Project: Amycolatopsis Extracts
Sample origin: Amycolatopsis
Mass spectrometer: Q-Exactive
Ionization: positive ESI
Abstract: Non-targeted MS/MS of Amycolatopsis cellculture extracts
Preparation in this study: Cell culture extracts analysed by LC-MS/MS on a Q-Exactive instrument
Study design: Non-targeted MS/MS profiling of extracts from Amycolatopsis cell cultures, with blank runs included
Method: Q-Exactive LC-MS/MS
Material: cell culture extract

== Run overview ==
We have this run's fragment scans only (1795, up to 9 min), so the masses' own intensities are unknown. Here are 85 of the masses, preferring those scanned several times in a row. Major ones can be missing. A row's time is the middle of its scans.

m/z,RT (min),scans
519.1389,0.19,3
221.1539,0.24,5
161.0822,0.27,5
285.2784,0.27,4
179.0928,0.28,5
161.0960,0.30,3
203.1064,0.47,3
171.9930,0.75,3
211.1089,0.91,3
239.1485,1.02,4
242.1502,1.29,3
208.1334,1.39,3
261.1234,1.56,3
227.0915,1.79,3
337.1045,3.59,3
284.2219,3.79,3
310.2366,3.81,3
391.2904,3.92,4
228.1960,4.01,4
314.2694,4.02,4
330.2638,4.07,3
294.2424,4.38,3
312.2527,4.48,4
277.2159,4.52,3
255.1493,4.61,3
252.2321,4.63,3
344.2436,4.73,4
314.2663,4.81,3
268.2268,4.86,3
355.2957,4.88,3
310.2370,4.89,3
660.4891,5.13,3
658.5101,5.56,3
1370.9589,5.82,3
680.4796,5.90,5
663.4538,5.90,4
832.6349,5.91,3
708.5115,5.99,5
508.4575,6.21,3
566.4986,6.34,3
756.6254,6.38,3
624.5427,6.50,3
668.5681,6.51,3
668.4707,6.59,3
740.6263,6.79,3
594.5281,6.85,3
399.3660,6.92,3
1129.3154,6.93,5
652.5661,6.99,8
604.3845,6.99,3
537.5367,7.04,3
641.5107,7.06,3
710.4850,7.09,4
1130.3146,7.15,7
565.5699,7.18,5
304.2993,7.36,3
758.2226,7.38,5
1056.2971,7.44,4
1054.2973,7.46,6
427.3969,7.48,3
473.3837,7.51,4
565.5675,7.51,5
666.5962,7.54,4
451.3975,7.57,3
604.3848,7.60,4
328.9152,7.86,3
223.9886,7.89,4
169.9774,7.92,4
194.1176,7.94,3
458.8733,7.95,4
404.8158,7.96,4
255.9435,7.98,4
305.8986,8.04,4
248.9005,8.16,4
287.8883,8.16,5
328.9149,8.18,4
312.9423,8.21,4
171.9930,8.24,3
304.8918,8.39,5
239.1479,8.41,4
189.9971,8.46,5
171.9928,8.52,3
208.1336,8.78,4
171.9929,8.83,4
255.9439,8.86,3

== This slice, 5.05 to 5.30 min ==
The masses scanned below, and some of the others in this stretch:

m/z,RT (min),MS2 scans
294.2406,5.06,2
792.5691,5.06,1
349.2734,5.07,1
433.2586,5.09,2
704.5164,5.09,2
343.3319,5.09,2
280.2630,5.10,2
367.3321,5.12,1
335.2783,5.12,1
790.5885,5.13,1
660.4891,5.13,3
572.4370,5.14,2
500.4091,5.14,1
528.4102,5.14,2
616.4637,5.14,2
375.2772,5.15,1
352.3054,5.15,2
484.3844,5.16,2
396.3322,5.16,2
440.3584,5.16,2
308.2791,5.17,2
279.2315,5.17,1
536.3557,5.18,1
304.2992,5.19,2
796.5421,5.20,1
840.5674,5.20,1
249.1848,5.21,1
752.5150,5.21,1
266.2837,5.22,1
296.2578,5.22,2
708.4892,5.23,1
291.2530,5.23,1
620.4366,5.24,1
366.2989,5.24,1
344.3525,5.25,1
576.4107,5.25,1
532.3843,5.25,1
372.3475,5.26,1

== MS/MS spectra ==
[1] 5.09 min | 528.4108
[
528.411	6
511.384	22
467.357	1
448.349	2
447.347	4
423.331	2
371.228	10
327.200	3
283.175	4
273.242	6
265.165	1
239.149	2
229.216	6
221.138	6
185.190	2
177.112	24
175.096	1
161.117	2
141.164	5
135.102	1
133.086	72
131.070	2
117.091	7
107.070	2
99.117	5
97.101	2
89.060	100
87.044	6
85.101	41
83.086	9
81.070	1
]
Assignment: Ion C26H58NO9+, likely [M+NH4]+ of C26H54O9; structure open. Class: Organooxygen compounds.
Chance of each structure for C26H54O9 [M+NH4]+:
CCCCCCCCCCOCCOCCOCCOCCOCCOCCOCCOCCO 0.46
CC(C)CCCCCCCOCCOCCOCCOCCOCCOCCOCCOCCO 0.05
none of these 0.49
Annotated peaks:
528.411 C26H58NO9+ (precursor)
511.384 C26H55O9+ (loss of NH3)
371.228 C16H35O9+ (loss of C10H23N)
273.242 C16H33O3+
229.216 C14H29O2+
221.138 C10H21O5+
177.112 C8H17O4+
141.164 C10H21+
133.086 C6H13O3+
117.091 C6H13O2+
99.117 C7H15+
89.060 C4H9O2+
87.044 C4H7O2+
85.101 C6H13+
83.086 C6H11+

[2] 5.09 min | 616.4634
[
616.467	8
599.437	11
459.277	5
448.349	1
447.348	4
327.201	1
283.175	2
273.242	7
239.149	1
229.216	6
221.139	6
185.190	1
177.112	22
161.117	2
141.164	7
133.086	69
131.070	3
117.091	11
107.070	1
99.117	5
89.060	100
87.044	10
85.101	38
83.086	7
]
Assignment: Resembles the [M+NH4]+ spectrum of Polidocanol (CCCCCCCCCCCCOCCOCCOCCOCCOCCOCCOCCOCCOCCO, m/z 600.4681); the precursor differs by +O. Likely C30H62O11, observed as [M+NH4]+. Suggests an extra oxygen (hydroxylated or oxidized form). The link is tentative.
Annotated peaks:
616.467 C30H66NO11+ (precursor)
599.437 C30H63O11+ (loss of NH3)
327.201 C14H31O8+
283.175 C12H27O7+
273.242 C16H33O3+
239.149 C10H23O6+
229.216 C14H29O2+
221.139 C10H21O5+
185.190 C12H25O+
177.112 C8H17O4+
161.117 C8H17O3+
133.086 C6H13O3+
131.070 C6H11O3+
117.091 C6H13O2+
107.070 C4H11O3+
99.117 C7H15+
89.060 C4H9O2+
87.044 C4H7O2+
85.101 C6H13+
83.086 C6H11+

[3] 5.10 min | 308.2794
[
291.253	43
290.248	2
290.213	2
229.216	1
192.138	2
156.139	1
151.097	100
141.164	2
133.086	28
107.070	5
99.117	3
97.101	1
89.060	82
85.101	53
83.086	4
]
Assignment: Tentatively 2-[2-(2-decoxyethoxy)ethoxy]ethanol, CCCCCCCCCCOCCOCCOCCO or a related isomer (C16H34O4, [M+NH4]+).
Annotated peaks:
291.253 C16H35O4+ (loss of NH3)
151.097 C6H15O4+ (loss of C10H23N)
107.070 C4H11O3+
85.101 C6H13+

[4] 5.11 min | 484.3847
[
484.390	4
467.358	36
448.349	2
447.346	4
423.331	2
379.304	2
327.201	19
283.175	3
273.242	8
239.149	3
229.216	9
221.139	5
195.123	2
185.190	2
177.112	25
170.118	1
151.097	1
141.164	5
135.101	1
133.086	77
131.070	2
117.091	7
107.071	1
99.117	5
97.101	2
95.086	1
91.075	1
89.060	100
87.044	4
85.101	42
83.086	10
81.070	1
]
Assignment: Tentatively CCCCCCCCCCOCCOCCOCCOCCOCCOCCOCCO or a related isomer (C24H50O8, [M+NH4]+).
Annotated peaks:
484.390 C24H54NO8+ (precursor)
467.358 C24H51O8+ (loss of NH3)
327.201 C14H31O8+ (loss of C10H23N)
229.216 C14H29O2+
221.139 C10H21O5+
177.112 C8H17O4+
141.164 C10H21+
133.086 C6H13O3+
117.091 C6H13O2+
99.117 C7H15+
89.060 C4H9O2+
85.101 C6H13+
83.086 C6H11+

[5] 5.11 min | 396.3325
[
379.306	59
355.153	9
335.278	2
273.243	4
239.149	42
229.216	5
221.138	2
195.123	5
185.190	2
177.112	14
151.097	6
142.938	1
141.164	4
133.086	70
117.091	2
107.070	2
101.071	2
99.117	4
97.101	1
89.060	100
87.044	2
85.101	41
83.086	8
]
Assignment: Tentatively 2-[2-[2-[2-(2-decoxyethoxy)ethoxy]ethoxy]ethoxy]ethanol, CCCCCCCCCCOCCOCCOCCOCCOCCO or a related isomer (C20H42O6, [M+NH4]+).
Annotated peaks:
379.306 C20H43O6+ (loss of NH3)
239.149 C10H23O6+ (loss of C10H23N)
195.123 C8H19O5+
177.112 C8H17O4+
151.097 C6H15O4+
141.164 C10H21+
133.086 C6H13O3+
99.117 C7H15+
89.060 C4H9O2+
85.101 C6H13+
83.086 C6H11+

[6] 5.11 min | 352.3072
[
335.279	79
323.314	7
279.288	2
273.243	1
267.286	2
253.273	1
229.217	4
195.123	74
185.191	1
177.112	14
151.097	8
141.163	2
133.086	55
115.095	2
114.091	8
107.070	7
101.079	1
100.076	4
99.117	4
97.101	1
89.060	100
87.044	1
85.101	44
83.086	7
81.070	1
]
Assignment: Ion C18H42NO5+, likely [M+NH4]+ of C18H38O5; structure open. Class: Organooxygen compounds.
Chance of each structure for C18H38O5 [M+NH4]+:
2-[2-[2-(2-decoxyethoxy)ethoxy]ethoxy]ethanol, CCCCCCCCCCOCCOCCOCCOCCO 0.37
2-[2-[2-[2-(8-methylnonoxy)ethoxy]ethoxy]ethoxy]ethanol, CC(C)CCCCCCCOCCOCCOCCOCCO 0.05
none of these 0.58
Annotated peaks:
335.279 C18H39O5+ (loss of NH3)
195.123 C8H19O5+ (loss of C10H23N)
151.097 C6H15O4+
107.070 C4H11O3+
85.101 C6H13+
83.086 C6H11+

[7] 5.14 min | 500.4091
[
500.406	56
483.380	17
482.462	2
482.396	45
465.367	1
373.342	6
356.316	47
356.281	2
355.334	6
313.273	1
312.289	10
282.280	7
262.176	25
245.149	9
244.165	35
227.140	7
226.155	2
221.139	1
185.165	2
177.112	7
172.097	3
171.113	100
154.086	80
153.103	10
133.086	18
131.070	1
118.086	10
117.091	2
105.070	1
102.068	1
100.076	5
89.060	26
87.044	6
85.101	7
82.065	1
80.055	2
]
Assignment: Small ions: 171.113 C8H15N2O2+, 154.086 C8H12NO2+, 153.103 C8H13N2O+, 133.086 C6H13O3+, 118.086 C5H12NO2+, 89.060 C4H9O2+, 87.044 C4H7O2+, 85.101 C6H13+. No formula scored well. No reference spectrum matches.

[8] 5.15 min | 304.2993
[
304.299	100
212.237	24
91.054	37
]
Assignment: Tentatively Benzododecinium, CCCCCCCCCCCC[N+](C)(C)Cc1ccccc1 or a related isomer (C21H38N, [M]+). Class: Benzene and substituted derivatives.
Annotated peaks:
304.299 C21H38N+ (precursor)
212.237 C14H30N+ (loss of C7H8)
91.054 C7H7+

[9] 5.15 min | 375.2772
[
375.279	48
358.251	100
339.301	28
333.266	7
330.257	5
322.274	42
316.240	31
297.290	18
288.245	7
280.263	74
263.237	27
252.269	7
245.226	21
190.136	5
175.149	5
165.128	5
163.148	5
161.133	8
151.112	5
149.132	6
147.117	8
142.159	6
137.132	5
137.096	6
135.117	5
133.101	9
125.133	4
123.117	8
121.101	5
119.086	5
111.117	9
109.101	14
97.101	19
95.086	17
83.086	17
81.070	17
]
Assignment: Tentative composition C20H40ClN2O2+.
Chance of each structure for C20H36ClNO2 [M+NH4]+:
N-(2-chloroethyl)-11-oxooctadec-9-enamide, CCCCCCCC(=O)C=CCCCCCCCC(=O)NCCCl 0.04
N-(2-chloroethyl)-10-oxooctadec-8-enamide, CCCCCCCCC(=O)C=CCCCCCCC(=O)NCCCl 0.04
N-(2-chloroethyl)-9-oxooctadec-10-enamide, CCCCCCCC=CC(=O)CCCCCCCC(=O)NCCCl 0.03
none of these 0.89
Annotated peaks:
375.279 C20H40ClN2O2+ (precursor)
358.251 C20H37ClNO2+ (loss of NH3)
339.301 C20H39N2O2+ (loss of HCl)
333.266 C18H38ClN2O+ (loss of C2H2O)
330.257 C19H37ClNO+ (loss of CH3NO)
316.240 C18H35ClNO+ (loss of C2H5NO)
297.290 C18H37N2O+ (loss of C2H3ClO)
288.245 C17H35ClN+ (loss of C3H5NO2)
280.263 C18H34NO+ (loss of C2H6ClNO)
263.237 C18H31O+
252.269 C17H34N+ (loss of C3H6ClNO2)
245.226 C18H29+
190.136 C10H21ClN+ (loss of C10H19NO2)
175.149 C13H19+
165.128 C11H17O+
163.148 C12H19+
161.133 C12H17+
151.112 C10H15O+
149.132 C11H17+
147.117 C11H15+
142.159 C9H20N+
137.132 C10H17+
137.096 C9H13O+
135.117 C10H15+
133.101 C10H13+
125.133 C9H17+
123.117 C9H15+
121.101 C9H13+
119.086 C9H11+
111.117 C8H15+
109.101 C8H13+
97.101 C7H13+
95.086 C7H11+
83.086 C6H11+
81.070 C6H9+

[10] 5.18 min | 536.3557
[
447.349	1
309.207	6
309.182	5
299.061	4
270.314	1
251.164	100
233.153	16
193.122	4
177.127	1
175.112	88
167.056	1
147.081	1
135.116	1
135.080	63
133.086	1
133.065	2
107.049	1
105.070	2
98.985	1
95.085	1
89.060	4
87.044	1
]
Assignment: Small ions: 135.080 C9H11O+. Candidate ion formulas, none certain: C28H51NNaO7+ 0.10. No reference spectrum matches.

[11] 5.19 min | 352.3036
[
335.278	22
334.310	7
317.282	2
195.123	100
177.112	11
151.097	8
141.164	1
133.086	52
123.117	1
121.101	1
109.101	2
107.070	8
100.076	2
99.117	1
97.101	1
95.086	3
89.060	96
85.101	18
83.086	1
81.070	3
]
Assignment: Ion C18H42NO5+, likely [M+NH4]+ of C18H38O5; structure open. Class: Organooxygen compounds.
Chance of each structure for C18H38O5 [M+NH4]+:
2-[2-[2-(2-decoxyethoxy)ethoxy]ethoxy]ethanol, CCCCCCCCCCOCCOCCOCCOCCO 0.49
2-[2-[2-[2-(2-methylnonoxy)ethoxy]ethoxy]ethoxy]ethanol, CCCCCCCC(C)COCCOCCOCCOCCO 0.06
2-[2-[2-[2-(8-methylnonoxy)ethoxy]ethoxy]ethoxy]ethanol, CC(C)CCCCCCCOCCOCCOCCOCCO 0.06
2-[2-[2-[2-(2-propylheptoxy)ethoxy]ethoxy]ethoxy]ethanol, CCCCCC(CCC)COCCOCCOCCOCCO 0.04
none of these 0.35
Annotated peaks:
195.123 C8H19O5+ (loss of C10H23N)
151.097 C6H15O4+
107.070 C4H11O3+
85.101 C6H13+

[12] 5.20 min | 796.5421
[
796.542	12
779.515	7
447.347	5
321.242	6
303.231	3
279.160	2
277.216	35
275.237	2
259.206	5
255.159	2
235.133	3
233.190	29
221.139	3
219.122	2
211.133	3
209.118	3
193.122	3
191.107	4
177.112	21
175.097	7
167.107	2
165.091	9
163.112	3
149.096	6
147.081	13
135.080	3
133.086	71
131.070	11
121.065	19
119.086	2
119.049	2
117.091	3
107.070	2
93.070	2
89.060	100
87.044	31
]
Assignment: Ion C40H78NO14+, likely [M+NH4]+ of C40H74O14; structure open.
Chance of each structure for C40H74O14 [M+NH4]+:
Triton X-100.13, CC(C)(C)CC(C)(C)c1ccc(OCCOCCOCCOCCOCCOCCOCCOCCOCCOCCOCCOCCOCCO)cc1 0.48
CCCCCCCCc1ccc(OCCOCCOCCOCCOCCOCCOCCOCCOCCOCCOCCOCCOCCO)cc1 0.15
none of these 0.37
Annotated peaks:
796.542 C40H78NO14+ (precursor)
779.515 C40H75O14+ (loss of NH3)
321.242 C20H33O3+
277.216 C18H29O2+
259.206 C18H27O+
233.190 C16H25O+
177.112 C8H17O4+
175.097 C8H15O4+
165.091 C10H13O2+
149.096 C10H13O+
147.081 C10H11O+
133.086 C6H13O3+
131.070 C6H11O3+
121.065 C8H9O+
89.060 C4H9O2+
87.044 C4H7O2+

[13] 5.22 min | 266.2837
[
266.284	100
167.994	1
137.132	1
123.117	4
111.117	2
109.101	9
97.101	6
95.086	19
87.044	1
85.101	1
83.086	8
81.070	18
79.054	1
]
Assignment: Composition C18H36N+; not identified further.
Annotated peaks:
266.284 C18H36N+ (precursor)
137.132 C10H17+ (loss of C8H19N)
123.117 C9H15+ (loss of C9H21N)
111.117 C8H15+ (loss of C10H21N)
109.101 C8H13+ (loss of C10H23N)
97.101 C7H13+ (loss of C11H23N)
95.086 C7H11+ (loss of C11H25N)
83.086 C6H11+ (loss of C12H25N)
81.070 C6H9+ (loss of C12H27N)

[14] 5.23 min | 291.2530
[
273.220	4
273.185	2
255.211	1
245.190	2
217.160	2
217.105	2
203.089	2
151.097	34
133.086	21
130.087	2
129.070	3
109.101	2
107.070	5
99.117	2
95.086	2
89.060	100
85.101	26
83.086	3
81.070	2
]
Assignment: Elutes with scan 3, and together they fit one molecule, C16H34O4, as [M+NH4]+ there and [M+H]+ here. That would make the ion C16H35O4+.
Annotated peaks:
151.097 C6H15O4+ (loss of C10H20)
107.070 C4H11O3+ (loss of C12H24O)
85.101 C6H13+

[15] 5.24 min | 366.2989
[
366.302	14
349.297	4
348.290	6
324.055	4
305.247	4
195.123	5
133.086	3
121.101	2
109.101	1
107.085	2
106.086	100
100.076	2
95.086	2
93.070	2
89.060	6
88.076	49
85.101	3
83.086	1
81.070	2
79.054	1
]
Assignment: Tentatively the lipid FA 18:3 amide of diethanolamine (C22H39NO3, [M+H]+).
Annotated peaks:
366.302 C22H40NO3+ (precursor)
348.290 C22H38NO2+ (loss of H2O)
106.086 C4H12NO2+
88.076 C4H10NO+

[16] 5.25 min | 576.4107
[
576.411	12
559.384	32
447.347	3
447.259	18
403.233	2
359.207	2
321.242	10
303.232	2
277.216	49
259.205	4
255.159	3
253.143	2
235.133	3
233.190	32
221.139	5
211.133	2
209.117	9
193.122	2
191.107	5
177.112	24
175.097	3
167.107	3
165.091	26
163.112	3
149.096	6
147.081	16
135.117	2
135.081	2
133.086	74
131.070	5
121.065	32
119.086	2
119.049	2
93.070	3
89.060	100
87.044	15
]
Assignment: [M+NH4]+ of C30H54O9; best candidate, uncertain: Anapoe-X-114, CC(C)(C)CC(C)(C)c1ccc(OCCOCCOCCOCCOCCOCCOCCOCCO)cc1.
Chance of each structure for C30H54O9 [M+NH4]+:
Anapoe-X-114, CC(C)(C)CC(C)(C)c1ccc(OCCOCCOCCOCCOCCOCCOCCOCCO)cc1 0.53
CCCCCCCCc1ccc(OCCOCCOCCOCCOCCOCCOCCOCCO)cc1 0.11
none of these 0.36
Annotated peaks:
576.411 C30H58NO9+ (precursor)
559.384 C30H55O9+ (loss of NH3)
447.259 C22H39O9+ (loss of C8H19N)
277.216 C18H29O2+
233.190 C16H25O+
221.139 C10H21O5+
209.117 C12H17O3+
191.107 C12H15O2+
177.112 C8H17O4+
165.091 C10H13O2+
149.096 C10H13O+
147.081 C10H11O+
133.086 C6H13O3+
131.070 C6H11O3+
121.065 C8H9O+
89.060 C4H9O2+
87.044 C4H7O2+

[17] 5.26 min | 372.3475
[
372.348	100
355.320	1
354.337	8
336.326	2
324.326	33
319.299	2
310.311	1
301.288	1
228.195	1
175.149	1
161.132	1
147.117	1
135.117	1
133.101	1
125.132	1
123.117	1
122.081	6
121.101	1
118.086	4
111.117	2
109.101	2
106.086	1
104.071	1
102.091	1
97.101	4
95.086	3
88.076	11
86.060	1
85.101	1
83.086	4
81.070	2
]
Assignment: Composition C22H46NO3+; not identified further.
Chance of each structure for C22H45NO3 [M+H]+:
N,N-bis(2-hydroxyethyl)octadec-9-en-1-amine oxide, CCCCCCCCC=CCCCCCCCC[N+]([O-])(CCO)CCO 0.12
none of these 0.88
Annotated peaks:
372.348 C22H46NO3+ (precursor)
354.337 C22H44NO2+ (loss of H2O)
336.326 C22H42NO+ (loss of 2 H2O)
324.326 C21H42NO+ (loss of CH4O2)
319.299 C22H39O+ (loss of 2 H2O + NH3)
122.081 C4H12NO3+
118.086 C5H12NO2+
111.117 C8H15+
109.101 C8H13+
97.101 C7H13+
95.086 C7H11+
88.076 C4H10NO+
83.086 C6H11+
81.070 C6H9+

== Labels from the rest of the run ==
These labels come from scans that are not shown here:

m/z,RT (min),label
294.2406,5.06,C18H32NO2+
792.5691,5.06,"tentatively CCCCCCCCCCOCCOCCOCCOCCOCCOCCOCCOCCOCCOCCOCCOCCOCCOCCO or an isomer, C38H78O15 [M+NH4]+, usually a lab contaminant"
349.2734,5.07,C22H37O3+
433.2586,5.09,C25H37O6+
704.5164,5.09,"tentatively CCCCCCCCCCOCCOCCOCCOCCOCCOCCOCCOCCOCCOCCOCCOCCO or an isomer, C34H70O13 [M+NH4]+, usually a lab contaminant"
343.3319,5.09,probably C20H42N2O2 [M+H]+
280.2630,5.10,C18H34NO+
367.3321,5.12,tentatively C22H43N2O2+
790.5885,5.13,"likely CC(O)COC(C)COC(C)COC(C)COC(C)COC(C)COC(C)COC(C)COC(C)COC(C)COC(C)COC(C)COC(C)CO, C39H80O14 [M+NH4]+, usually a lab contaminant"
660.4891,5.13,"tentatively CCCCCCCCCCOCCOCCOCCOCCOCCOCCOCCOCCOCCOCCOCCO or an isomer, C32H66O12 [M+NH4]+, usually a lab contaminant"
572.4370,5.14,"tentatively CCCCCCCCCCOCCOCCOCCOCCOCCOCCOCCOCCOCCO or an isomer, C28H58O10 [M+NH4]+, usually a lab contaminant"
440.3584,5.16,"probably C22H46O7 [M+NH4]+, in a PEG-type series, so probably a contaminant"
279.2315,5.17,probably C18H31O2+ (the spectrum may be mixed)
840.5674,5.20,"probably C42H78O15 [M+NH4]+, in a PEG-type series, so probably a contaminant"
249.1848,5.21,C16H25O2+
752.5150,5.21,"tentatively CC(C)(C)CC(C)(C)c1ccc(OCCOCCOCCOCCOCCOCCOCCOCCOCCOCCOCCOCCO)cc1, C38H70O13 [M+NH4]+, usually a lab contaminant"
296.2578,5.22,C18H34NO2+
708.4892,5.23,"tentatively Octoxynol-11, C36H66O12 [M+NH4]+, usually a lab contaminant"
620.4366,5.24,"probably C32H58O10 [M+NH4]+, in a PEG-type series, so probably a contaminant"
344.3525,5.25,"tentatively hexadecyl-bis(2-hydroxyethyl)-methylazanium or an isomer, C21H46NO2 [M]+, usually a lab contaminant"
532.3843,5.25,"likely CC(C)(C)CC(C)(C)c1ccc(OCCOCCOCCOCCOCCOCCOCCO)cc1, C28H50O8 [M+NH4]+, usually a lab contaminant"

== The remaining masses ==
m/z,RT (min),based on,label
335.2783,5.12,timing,"probably [M+H]+ of the molecule that gives 352.3054 (C18H38O5), in a PEG-type series, so probably a contaminant"
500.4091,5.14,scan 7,no label
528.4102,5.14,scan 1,"probably C26H54O9 [M+NH4]+, in a PEG-type series, so probably a contaminant"
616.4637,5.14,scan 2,"probably C30H62O11 [M+NH4]+, in a PEG-type series, so probably a contaminant"
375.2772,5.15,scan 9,tentatively C20H40ClN2O2+
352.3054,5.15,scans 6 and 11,"probably C18H38O5 [M+NH4]+, in a PEG-type series, so probably a contaminant"
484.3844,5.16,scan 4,"tentatively CCCCCCCCCCOCCOCCOCCOCCOCCOCCOCCO or an isomer, C24H50O8 [M+NH4]+, usually a lab contaminant"
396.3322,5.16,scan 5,"tentatively 2-[2-[2-[2-(2-decoxyethoxy)ethoxy]ethoxy]ethoxy]ethanol or an isomer, C20H42O6 [M+NH4]+, usually a lab contaminant"
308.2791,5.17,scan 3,"tentatively 2-[2-(2-decoxyethoxy)ethoxy]ethanol or an isomer, C16H34O4 [M+NH4]+, usually a lab contaminant"
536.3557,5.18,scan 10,no label
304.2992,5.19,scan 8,"tentatively Benzododecinium or an isomer, C21H38N [M]+, usually a lab contaminant"
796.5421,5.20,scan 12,"probably C40H74O14 [M+NH4]+, in a PEG-type series, so probably a contaminant"
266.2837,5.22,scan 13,C18H36N+
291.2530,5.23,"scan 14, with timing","probably [M+H]+ of the molecule that gives 308.2791 (tentatively 2-[2-(2-decoxyethoxy)ethoxy]ethanol or an isomer), usually a lab contaminant"
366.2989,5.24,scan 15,"tentatively FA 18:3 amide of diethanolamine, C22H39NO3 [M+H]+"
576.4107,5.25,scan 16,"tentatively Anapoe-X-114, C30H54O9 [M+NH4]+, usually a lab contaminant"
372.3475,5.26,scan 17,C22H46NO3+

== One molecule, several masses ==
- At 5.15 min, 2 masses probably come from one molecule, C18H38O5, in a PEG-type series, so probably a contaminant: 352.3054 [M+NH4]+ and 335.2783 [M+H]+.
- At 5.17 min, 2 masses probably come from one molecule, tentatively 2-[2-(2-decoxyethoxy)ethoxy]ethanol or an isomer (C16H34O4), usually a lab contaminant: 308.2791 [M+NH4]+ and 291.2530 [M+H]+.